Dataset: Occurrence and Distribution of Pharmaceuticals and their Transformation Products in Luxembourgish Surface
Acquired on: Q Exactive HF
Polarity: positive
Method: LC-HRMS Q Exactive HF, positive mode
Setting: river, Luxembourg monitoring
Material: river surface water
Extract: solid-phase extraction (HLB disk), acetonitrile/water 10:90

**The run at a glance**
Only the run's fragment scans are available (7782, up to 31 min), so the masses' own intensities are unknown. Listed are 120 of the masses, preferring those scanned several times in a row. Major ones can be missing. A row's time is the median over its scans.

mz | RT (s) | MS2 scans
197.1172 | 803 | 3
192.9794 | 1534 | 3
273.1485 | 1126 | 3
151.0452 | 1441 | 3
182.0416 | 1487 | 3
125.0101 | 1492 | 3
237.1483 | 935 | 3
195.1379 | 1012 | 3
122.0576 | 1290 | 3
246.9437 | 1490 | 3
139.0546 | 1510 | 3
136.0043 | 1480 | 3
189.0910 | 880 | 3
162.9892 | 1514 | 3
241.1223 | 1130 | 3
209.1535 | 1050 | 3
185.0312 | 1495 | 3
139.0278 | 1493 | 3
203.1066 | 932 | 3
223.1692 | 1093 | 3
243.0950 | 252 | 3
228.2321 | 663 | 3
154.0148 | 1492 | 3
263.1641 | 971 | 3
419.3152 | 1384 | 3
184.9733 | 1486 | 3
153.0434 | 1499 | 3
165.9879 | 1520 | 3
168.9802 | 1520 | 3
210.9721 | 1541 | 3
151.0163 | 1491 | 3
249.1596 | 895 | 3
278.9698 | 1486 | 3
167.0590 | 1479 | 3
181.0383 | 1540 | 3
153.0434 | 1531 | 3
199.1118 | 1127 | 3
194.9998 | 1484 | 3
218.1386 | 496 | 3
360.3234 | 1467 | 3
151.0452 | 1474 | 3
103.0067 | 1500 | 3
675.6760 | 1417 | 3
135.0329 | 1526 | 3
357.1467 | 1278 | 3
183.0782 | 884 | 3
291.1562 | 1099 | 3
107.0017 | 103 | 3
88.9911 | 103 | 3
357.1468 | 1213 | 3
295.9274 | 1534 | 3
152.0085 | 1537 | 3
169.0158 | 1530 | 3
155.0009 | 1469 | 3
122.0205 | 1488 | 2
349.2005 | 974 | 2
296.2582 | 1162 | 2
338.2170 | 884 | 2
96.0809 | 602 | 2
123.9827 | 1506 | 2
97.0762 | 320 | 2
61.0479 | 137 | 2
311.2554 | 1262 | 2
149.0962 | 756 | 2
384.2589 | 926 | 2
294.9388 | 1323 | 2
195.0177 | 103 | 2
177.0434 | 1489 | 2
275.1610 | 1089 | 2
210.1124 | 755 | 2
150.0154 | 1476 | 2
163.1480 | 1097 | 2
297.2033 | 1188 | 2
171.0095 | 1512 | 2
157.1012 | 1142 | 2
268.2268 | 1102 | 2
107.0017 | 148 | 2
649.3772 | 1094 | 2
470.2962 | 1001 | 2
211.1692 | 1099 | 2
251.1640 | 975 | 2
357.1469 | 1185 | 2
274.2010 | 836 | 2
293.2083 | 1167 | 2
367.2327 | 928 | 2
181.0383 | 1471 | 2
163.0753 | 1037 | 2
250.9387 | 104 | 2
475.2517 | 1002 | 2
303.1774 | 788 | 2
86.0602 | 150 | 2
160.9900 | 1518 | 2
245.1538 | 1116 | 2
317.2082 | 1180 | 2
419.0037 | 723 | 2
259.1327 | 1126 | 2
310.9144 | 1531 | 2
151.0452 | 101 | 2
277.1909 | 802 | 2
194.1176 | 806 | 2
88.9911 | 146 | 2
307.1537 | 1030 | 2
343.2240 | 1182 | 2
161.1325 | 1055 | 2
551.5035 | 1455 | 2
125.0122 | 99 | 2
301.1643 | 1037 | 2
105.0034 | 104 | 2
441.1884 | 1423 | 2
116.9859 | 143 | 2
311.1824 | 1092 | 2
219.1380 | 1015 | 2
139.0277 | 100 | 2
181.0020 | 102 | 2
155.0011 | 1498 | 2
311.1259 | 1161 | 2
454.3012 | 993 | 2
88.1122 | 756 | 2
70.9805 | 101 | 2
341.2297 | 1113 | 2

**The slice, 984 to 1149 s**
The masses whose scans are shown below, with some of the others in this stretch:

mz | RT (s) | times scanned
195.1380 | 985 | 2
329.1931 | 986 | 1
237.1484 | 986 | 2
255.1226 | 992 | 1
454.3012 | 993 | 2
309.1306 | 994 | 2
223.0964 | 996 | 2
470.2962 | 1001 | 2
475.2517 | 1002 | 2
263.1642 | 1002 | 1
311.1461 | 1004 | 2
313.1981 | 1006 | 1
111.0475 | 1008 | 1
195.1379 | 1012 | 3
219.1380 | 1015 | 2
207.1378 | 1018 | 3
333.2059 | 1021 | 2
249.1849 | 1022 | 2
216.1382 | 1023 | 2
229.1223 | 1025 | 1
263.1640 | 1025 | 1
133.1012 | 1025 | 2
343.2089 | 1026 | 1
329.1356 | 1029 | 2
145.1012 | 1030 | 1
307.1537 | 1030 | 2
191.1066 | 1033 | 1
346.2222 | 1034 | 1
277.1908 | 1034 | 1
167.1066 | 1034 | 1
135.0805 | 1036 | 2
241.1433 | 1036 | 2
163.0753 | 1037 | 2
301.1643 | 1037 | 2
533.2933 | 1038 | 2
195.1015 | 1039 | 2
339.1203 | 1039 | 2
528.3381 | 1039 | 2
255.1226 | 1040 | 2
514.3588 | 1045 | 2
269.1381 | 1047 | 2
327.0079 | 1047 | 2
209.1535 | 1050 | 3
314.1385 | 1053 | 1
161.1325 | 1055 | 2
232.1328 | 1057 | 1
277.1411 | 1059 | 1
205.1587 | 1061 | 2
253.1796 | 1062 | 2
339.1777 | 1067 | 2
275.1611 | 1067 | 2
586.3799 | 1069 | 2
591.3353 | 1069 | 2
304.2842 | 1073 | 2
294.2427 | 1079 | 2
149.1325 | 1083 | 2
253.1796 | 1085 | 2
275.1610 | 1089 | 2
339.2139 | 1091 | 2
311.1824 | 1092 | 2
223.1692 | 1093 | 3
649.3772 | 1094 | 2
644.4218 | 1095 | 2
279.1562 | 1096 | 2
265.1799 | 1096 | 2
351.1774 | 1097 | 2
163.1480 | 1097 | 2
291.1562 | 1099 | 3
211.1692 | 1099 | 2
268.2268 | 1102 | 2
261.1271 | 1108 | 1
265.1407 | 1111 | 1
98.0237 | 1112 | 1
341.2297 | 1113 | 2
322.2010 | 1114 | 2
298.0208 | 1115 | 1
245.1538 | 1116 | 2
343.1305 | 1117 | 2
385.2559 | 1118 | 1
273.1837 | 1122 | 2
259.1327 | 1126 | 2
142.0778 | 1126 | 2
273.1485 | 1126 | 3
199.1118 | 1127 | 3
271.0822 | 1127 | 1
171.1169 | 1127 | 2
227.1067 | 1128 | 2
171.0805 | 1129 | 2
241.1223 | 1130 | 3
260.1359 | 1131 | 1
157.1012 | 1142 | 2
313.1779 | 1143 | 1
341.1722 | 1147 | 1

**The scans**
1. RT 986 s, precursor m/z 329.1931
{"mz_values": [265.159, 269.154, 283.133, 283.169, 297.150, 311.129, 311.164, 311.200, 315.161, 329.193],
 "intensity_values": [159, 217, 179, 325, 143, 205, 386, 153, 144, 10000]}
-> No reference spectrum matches. No formula scored well.

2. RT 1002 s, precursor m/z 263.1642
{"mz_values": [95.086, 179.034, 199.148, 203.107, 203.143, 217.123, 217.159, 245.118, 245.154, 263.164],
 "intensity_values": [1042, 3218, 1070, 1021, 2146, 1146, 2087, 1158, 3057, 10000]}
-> Ion formula C16H23O3+; adduct and structure open. Estimated probability 1.00.
Ranked candidates for C16H24O4 [M+H-H2O]+:
- CC1CCCC=CC2CC(O)CC2C(O)C=CC(=O)O1 17%
- other 83%
Peak formulas, by exact mass:
- 95.086 C7H11+
- 199.148 C15H19+
- 203.107 C13H15O2+
- 203.143 C14H19O+
- 217.123 C14H17O2+
- 217.159 C15H21O+
- 245.154 C16H21O2+
- 263.164 C16H23O3+ (precursor)

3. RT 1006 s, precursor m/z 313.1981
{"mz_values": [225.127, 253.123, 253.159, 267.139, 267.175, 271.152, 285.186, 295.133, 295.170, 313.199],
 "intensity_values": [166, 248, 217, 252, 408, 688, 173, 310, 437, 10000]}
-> Best ion formula, uncertain: C15H30NaO5+. This ion alone may not settle the call.

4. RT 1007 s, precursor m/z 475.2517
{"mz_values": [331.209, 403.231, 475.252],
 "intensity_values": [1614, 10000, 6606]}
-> Likely formula C21H40O10 ([M+Na]+, ion C21H40NaO10+). Estimated probability 0.84. Class: Carboxylic acids and derivatives.
Peak formulas, by exact mass:
- 331.209 C15H32NaO6+
- 403.231 C18H36NaO8+
- 475.252 C21H40NaO10+ (precursor)

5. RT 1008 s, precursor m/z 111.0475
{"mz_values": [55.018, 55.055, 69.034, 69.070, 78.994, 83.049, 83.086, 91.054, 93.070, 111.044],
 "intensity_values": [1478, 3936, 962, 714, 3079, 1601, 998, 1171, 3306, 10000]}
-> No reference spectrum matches. No formula scored well.

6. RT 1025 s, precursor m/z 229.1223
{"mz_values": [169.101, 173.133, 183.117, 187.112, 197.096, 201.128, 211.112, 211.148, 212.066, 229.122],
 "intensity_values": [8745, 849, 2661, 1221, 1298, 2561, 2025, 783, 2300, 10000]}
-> Ion formula C15H17O2+; adduct and structure open. Estimated probability 1.00.
Peak formulas, by exact mass:
- 169.101 C13H13+
- 173.133 C13H17+
- 183.117 C14H15+
- 187.112 C13H15O+
- 197.096 C14H13O+
- 201.128 C14H17O+
- 211.112 C15H15O+
- 229.122 C15H17O2+ (precursor)

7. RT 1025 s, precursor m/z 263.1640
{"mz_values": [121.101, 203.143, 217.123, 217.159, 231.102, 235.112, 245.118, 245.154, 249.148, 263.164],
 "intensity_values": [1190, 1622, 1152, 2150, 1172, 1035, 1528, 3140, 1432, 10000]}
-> Ion formula C16H23O3+; adduct and structure open. Estimated probability 1.00.
Peak formulas, by exact mass:
- 121.101 C9H13+
- 203.143 C14H19O+
- 217.123 C14H17O2+
- 217.159 C15H21O+
- 245.154 C16H21O2+
- 249.148 C15H21O3+
- 263.164 C16H23O3+ (precursor)

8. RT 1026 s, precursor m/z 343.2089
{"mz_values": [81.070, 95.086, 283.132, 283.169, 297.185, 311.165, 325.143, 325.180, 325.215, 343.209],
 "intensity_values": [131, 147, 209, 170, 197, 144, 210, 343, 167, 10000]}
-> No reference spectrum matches. No formula scored well. By mass alone: 95.086 C7H11+, 81.070 C6H9+.

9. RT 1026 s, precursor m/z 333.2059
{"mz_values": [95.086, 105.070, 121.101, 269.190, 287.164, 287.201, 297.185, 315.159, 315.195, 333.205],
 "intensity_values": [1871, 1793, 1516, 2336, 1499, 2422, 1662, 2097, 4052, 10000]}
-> Ion formula C20H29O4+; adduct and structure open. Estimated probability 0.99.
Peak formulas, by exact mass:
- 95.086 C7H11+
- 105.070 C8H9+
- 121.101 C9H13+
- 269.190 C19H25O+
- 287.164 C18H23O3+
- 287.201 C19H27O2+
- 297.185 C20H25O2+
- 315.195 C20H27O3+
- 333.205 C20H29O4+ (precursor)

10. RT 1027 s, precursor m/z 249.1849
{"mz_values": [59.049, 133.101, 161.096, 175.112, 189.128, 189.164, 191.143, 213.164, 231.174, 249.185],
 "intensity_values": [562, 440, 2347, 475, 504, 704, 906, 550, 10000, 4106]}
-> Likely formula C16H24O2 ([M+H]+, ion C16H25O2+). Estimated probability 0.98.
Ranked candidates for C16H24O2 [M+H]+:
- CC1=C2CC3CC(CO)C(C)C2(CC1=O)C3(C)C 6%
- CCCC1CCC2=C(CCC3(C)C2=CCC3O)O1 6%
- CC1(C)CCCC2(C)C1=CC(=O)C1(C)OCCC21 4%
- other 84%
Peak formulas, by exact mass:
- 59.049 C3H7O+
- 133.101 C10H13+
- 161.096 C11H13O+
- 175.112 C12H15O+
- 189.128 C13H17O+
- 189.164 C14H21+
- 191.143 C13H19O+
- 213.164 C16H21+
- 231.174 C16H23O+
- 249.185 C16H25O2+ (precursor)

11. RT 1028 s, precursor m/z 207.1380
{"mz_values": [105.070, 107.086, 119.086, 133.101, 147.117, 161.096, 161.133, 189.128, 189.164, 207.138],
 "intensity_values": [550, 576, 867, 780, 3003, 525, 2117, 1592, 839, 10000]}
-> Ion formula C13H19O2+; adduct and structure open. Estimated probability 1.00.
Peak formulas, by exact mass:
- 105.070 C8H9+
- 107.086 C8H11+
- 119.086 C9H11+
- 133.101 C10H13+
- 147.117 C11H15+
- 161.096 C11H13O+
- 161.133 C12H17+
- 189.128 C13H17O+
- 207.138 C13H19O2+ (precursor)

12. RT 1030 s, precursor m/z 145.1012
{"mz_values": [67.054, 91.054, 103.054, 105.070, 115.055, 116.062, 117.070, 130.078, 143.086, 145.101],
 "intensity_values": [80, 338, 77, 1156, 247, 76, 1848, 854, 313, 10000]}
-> Ion formula C11H13+; adduct and structure open. Estimated probability 1.00.
Peak formulas, by exact mass:
- 67.054 C5H7+
- 91.054 C7H7+
- 103.054 C8H7+
- 105.070 C8H9+
- 115.055 C9H7+
- 117.070 C9H9+
- 130.078 C10H10+•
- 145.101 C11H13+ (precursor)

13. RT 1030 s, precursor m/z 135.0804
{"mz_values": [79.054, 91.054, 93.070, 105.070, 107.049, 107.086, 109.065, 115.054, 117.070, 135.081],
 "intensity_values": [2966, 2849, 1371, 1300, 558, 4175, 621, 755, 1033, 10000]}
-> Ion formula C9H11O+; adduct and structure open. Estimated probability 1.00.
Peak formulas, by exact mass:
- 79.054 C6H7+
- 91.054 C7H7+
- 93.070 C7H9+
- 105.070 C8H9+
- 107.049 C7H7O+
- 107.086 C8H11+
- 109.065 C7H9O+
- 117.070 C9H9+
- 135.081 C9H11O+ (precursor)

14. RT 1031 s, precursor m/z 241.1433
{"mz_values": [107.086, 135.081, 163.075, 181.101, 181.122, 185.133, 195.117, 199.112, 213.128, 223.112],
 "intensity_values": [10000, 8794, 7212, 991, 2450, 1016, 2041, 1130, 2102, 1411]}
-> Likely formula C13H20O4 ([M+H]+, ion C13H21O4+). Estimated probability 0.93.
Peak formulas, by exact mass:
- 107.086 C8H11+
- 135.081 C9H11O+
- 163.075 C10H11O2+
- 181.122 C11H17O2+

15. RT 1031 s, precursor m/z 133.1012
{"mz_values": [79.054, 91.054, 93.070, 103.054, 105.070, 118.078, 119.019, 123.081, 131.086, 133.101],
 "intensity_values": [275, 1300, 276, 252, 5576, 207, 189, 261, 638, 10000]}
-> Ion formula C10H13+; adduct and structure open. Estimated probability 1.00.
Peak formulas, by exact mass:
- 79.054 C6H7+
- 91.054 C7H7+
- 93.070 C7H9+
- 103.054 C8H7+
- 105.070 C8H9+
- 133.101 C10H13+ (precursor)

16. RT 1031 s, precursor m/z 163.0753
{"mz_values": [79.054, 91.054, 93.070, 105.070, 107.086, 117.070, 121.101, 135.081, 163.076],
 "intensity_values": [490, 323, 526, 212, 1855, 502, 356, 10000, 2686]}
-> Ion formula C10H11O2+; adduct and structure open. Estimated probability 1.00.
Peak formulas, by exact mass:
- 79.054 C6H7+
- 93.070 C7H9+
- 107.086 C8H11+
- 117.070 C9H9+
- 135.081 C9H11O+
- 163.076 C10H11O2+ (precursor)

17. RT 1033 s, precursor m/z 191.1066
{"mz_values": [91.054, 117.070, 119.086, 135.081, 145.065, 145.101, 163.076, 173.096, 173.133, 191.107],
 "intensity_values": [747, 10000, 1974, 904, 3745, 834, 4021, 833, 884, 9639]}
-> Ion formula C12H15O2+; adduct and structure open. Estimated probability 1.00.
Peak formulas, by exact mass:
- 91.054 C7H7+
- 117.070 C9H9+
- 119.086 C9H11+
- 135.081 C9H11O+
- 145.065 C10H9O+
- 145.101 C11H13+
- 163.076 C10H11O2+
- 173.096 C12H13O+
- 191.107 C12H15O2+ (precursor)

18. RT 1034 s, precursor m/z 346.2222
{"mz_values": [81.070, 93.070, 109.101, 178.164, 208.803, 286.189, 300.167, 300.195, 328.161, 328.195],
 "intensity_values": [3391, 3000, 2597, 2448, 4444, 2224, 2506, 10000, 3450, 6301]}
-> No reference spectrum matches. No formula scored well. By mass alone: 109.101 C8H13+, 93.070 C7H9+, 81.070 C6H9+.

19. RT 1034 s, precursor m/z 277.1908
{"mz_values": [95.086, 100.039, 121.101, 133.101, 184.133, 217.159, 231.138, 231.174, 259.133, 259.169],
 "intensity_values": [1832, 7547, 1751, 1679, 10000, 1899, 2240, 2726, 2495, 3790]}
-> Likely formula C16H24N2O2 ([M+H]+, ion C16H25N2O2+). Estimated probability 0.79. Class: Benzene and substituted derivatives.
Ranked candidates for C16H24N2O2 [M+H]+:
- N-hexyl-N'-phenylbutanediamide, CCCCCCNC(=O)CCC(=O)Nc1ccccc1 31%
- other 69%
Peak formulas, by exact mass:
- 95.086 C7H11+
- 100.039 C4H6NO2+
- 121.101 C9H13+
- 133.101 C10H13+
- 184.133 C10H18NO2+
- 217.159 C15H21O+
- 231.138 C15H19O2+

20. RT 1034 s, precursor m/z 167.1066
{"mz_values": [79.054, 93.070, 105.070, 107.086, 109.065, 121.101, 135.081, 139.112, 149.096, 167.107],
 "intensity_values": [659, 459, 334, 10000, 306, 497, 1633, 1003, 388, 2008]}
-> Ion formula C10H15O2+; adduct and structure open. Estimated probability 1.00.
Peak formulas, by exact mass:
- 79.054 C6H7+
- 93.070 C7H9+
- 107.086 C8H11+
- 121.101 C9H13+
- 135.081 C9H11O+
- 139.112 C9H15O+
- 167.107 C10H15O2+ (precursor)

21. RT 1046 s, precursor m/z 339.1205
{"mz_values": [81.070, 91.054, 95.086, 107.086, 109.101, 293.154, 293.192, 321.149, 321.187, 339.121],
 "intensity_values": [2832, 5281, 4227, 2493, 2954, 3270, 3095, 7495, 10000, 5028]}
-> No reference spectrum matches. No formula scored well. By mass alone: 109.101 C8H13+, 107.086 C8H11+, 95.086 C7H11+, 91.054 C7H7+, 81.070 C6H9+.

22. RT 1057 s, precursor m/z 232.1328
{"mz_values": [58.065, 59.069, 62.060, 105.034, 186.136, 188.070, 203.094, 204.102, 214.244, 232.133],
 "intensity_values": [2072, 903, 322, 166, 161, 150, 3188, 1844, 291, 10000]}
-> Likely formula C14H17NO2 ([M+H]+, ion C14H18NO2+). Estimated probability 0.86.
Ranked candidates for C14H17NO2 [M+H]+:
- 7-Diethylamino-4-methylcoumarin, CCN(CC)c1ccc2c(C)cc(=O)oc2c1 26%
- other 74%
Peak formulas, by exact mass:
- 58.065 C3H8N+
- 62.060 C2H8NO+
- 105.034 C7H5O+
- 188.070 C11H10NO2+
- 203.094 C12H13NO2+•
- 204.102 C12H14NO2+
- 232.133 C14H18NO2+ (precursor)

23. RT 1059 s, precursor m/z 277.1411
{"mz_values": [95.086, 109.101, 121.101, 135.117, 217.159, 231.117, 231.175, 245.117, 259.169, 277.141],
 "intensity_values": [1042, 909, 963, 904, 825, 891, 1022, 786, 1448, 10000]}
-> Ion formula C14H22NaO4+; adduct and structure open. This ion alone may not settle the call. Estimated probability 0.98.
Peak formulas, by exact mass:
- 95.086 C7H11+
- 109.101 C8H13+
- 121.101 C9H13+
- 135.117 C10H15+
- 277.141 C14H22NaO4+ (precursor)

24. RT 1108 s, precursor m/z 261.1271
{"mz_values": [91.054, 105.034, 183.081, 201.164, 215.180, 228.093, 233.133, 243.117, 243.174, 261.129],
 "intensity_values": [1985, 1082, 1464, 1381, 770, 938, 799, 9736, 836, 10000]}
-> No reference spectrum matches. Formula candidates: C19H17O+ 0.88; C11H21N2O3S+ 0.12. If C19H17O+: fragments: 243.117 C19H15+, 233.133 C18H17+, 183.081 C13H11O+, 105.034 C7H5O+, 91.054 C7H7+. Precursor loses H2O to 243.117, C6H6 to 183.081.

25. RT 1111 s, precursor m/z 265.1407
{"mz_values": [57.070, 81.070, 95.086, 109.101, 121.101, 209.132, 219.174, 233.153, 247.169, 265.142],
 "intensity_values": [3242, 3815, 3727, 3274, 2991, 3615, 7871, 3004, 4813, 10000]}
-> Best ion formula, uncertain: C13H22NaO4+. The call may need more than this one scan. Estimated probability 0.51.
Peak formulas, by exact mass:
- 57.070 C4H9+
- 81.070 C6H9+
- 95.086 C7H11+
- 109.101 C8H13+
- 121.101 C9H13+
- 265.142 C13H22NaO4+ (precursor)

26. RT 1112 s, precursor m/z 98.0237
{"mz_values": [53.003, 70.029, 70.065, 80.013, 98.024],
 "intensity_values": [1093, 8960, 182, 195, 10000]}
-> Likely formula C4H3NO2 ([M+H]+, ion C4H4NO2+). Estimated probability 0.87.
Ranked candidates for C4H3NO2 [M+H]+:
- Maleimide, O=C1C=CC(=O)N1 39%
- 5-iminofuran-2-one, N=C1C=CC(=O)O1 9%
- 3-iminocyclobutane-1,2-dione, N=C1CC(=O)C1=O 7%
- 1H-pyrrole-2,3-dione, O=C1C=CNC1=O 6%
- 3-iminofuran-2-one, N=C1C=COC1=O 3%
- other 36%
Peak formulas, by exact mass:
- 53.003 C3HO+
- 70.029 C3H4NO+
- 98.024 C4H4NO2+ (precursor)

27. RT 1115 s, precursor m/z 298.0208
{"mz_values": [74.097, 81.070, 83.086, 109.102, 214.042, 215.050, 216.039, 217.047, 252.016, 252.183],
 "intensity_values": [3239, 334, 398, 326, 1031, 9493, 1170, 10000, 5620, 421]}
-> Best ion formula, uncertain: C14H12Cl2NO2+. The selected precursor is its M+2 isotope peak.

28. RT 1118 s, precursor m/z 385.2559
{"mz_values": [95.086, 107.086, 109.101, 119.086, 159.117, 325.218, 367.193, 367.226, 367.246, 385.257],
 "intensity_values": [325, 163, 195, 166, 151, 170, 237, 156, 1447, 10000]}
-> Likely formula C19H38O6 ([M+Na]+, ion C19H38NaO6+). Estimated probability 0.79.
Peak formulas, by exact mass:
- 95.086 C7H11+
- 107.086 C8H11+
- 109.101 C8H13+
- 119.086 C9H11+
- 159.117 C12H15+
- 367.246 C19H36NaO5+
- 385.257 C19H38NaO6+ (precursor)

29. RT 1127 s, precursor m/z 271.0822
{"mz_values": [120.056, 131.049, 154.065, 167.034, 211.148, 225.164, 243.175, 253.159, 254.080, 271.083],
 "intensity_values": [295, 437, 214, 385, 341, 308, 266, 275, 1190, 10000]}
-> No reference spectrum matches. Formula candidates: C12H15O7+ 0.13. By mass alone: 120.056 C6H6N3+.

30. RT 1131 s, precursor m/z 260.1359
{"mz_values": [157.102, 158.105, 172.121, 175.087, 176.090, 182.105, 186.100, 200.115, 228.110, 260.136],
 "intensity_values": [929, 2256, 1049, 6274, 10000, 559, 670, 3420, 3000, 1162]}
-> Ion formula C16H19O3+; adduct and structure open. The selected precursor is its M+1 isotope peak.

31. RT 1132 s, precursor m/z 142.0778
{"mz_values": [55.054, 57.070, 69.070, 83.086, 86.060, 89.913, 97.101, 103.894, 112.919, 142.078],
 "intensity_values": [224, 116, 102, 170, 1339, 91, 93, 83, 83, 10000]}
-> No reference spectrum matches. No formula scored well.

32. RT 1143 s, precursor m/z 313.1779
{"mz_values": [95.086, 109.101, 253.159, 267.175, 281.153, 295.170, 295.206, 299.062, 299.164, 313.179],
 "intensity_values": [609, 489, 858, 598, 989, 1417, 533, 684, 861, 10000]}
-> Ion formula C18H26NaO3+; adduct and structure open. This ion alone may not settle the call. Estimated probability 0.94.
Peak formulas, by exact mass:
- 95.086 C7H11+
- 109.101 C8H13+
- 253.159 C18H21O+
- 313.179 C18H26NaO3+ (precursor)

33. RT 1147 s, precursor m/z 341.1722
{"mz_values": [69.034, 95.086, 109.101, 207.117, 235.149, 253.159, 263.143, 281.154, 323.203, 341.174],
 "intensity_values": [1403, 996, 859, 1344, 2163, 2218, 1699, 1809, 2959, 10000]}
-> Best ion formula, uncertain: C19H26NaO4+. This ion alone may not settle the call. Estimated probability 0.78.
Peak formulas, by exact mass:
- 69.034 C4H5O+
- 95.086 C7H11+
- 109.101 C8H13+
- 207.117 C16H15+
- 235.149 C18H19+
- 253.159 C18H21O+
- 263.143 C19H19O+
- 281.154 C19H21O2+
- 341.174 C19H26NaO4+ (precursor)

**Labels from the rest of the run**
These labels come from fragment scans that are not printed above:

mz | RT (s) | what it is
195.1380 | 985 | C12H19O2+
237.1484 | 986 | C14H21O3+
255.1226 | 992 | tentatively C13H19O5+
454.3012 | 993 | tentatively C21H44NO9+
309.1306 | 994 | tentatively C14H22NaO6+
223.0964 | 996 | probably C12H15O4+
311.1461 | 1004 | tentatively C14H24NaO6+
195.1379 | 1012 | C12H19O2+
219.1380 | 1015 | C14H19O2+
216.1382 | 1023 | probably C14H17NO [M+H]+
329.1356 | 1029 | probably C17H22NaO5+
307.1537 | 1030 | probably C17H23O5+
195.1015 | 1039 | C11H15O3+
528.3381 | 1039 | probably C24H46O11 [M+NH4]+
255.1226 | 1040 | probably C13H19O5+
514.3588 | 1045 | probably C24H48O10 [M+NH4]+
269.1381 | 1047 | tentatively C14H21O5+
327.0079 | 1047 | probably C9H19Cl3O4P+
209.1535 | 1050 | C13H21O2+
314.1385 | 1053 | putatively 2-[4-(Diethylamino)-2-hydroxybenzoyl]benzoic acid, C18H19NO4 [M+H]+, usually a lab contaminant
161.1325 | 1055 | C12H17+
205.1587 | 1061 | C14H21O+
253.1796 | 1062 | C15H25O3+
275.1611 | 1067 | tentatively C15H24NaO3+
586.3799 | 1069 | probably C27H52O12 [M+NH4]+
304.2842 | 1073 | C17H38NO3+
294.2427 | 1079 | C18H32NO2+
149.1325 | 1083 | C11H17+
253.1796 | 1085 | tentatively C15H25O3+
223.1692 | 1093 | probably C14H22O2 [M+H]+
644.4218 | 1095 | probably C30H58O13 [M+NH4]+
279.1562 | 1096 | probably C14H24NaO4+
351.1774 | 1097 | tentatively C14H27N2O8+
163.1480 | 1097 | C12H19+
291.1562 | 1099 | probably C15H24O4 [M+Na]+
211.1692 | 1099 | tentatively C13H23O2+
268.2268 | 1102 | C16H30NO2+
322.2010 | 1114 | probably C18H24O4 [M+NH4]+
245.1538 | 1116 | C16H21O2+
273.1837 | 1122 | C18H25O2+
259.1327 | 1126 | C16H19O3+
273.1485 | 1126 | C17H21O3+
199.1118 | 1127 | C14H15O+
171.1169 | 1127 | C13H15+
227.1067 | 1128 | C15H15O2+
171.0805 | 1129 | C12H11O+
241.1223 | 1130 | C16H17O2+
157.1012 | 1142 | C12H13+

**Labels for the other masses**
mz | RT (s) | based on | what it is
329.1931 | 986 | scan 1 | unknown
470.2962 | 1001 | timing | probably [M+NH4]+ of the molecule that gives 475.2517 (C21H40O10)
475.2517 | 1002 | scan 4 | probably C21H40O10 [M+Na]+
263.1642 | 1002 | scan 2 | C16H23O3+
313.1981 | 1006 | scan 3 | tentatively C15H30NaO5+
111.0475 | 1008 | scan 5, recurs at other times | unknown (perhaps background, or a peak's tail)
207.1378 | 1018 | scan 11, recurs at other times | C13H19O2+ (perhaps background, or a peak's tail)
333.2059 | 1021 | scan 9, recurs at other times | C20H29O4+ (perhaps background, or a peak's tail)
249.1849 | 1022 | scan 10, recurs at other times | probably C16H24O2 [M+H]+ (perhaps background, or a peak's tail)
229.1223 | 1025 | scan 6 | C15H17O2+
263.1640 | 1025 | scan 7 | C16H23O3+
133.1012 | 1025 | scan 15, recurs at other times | C10H13+ (perhaps background, or a peak's tail)
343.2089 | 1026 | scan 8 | unknown
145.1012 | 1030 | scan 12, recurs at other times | C11H13+ (perhaps background, or a peak's tail)
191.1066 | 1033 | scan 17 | C12H15O2+
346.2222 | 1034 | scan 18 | unknown
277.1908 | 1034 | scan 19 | probably C16H24N2O2 [M+H]+
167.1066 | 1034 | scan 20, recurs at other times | C10H15O2+ (perhaps background, or a peak's tail)
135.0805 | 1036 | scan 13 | C9H11O+
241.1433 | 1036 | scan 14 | probably C13H20O4 [M+H]+
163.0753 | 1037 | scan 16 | C10H11O2+
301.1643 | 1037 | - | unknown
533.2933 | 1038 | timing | probably [M+Na]+ of the molecule that gives 528.3381 (C24H46O11)
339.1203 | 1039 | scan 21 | unknown
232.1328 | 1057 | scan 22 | probably C14H17NO2 [M+H]+
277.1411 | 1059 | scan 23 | probably C14H22NaO4+
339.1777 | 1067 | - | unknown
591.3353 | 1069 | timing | probably [M+Na]+ of the molecule that gives 586.3799 (C27H52O12)
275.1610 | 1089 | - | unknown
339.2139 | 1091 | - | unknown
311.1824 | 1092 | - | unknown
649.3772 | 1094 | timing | probably [M+Na]+ of the molecule that gives 644.4218 (C30H58O13)
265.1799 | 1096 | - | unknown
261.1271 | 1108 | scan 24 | unknown
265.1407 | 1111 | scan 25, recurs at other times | tentatively C13H22NaO4+ (perhaps background, or a peak's tail)
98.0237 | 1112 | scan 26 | probably C4H3NO2 [M+H]+
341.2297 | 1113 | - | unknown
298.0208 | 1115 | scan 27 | perhaps an isotope peak of C14H12Cl2NO2+
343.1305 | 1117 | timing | probably [M+K]+ of the molecule that gives 322.2010 (C18H24O4)
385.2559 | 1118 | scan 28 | probably C19H38O6 [M+Na]+
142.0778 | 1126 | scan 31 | unknown
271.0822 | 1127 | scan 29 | unknown
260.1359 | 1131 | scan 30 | perhaps an isotope peak of C16H19O3+
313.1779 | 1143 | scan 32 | probably C18H26NaO3+
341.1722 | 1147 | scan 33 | tentatively C19H26NaO4+

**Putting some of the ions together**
- At 1002 s, 2 masses probably come from one molecule, C21H40O10: 475.2517 [M+Na]+ and 470.2962 [M+NH4]+.
- At 1039 s, 2 masses probably come from one molecule, C24H46O11: 528.3381 [M+NH4]+ and 533.2933 [M+Na]+.
- At 1069 s, 2 masses probably come from one molecule, C27H52O12: 586.3799 [M+NH4]+ and 591.3353 [M+Na]+.
- At 1095 s, 2 masses probably come from one molecule, C30H58O13: 644.4218 [M+NH4]+ and 649.3772 [M+Na]+.
- At 1114 s, 2 masses probably come from one molecule, C18H24O4: 322.2010 [M+NH4]+ and 343.1305 [M+K]+.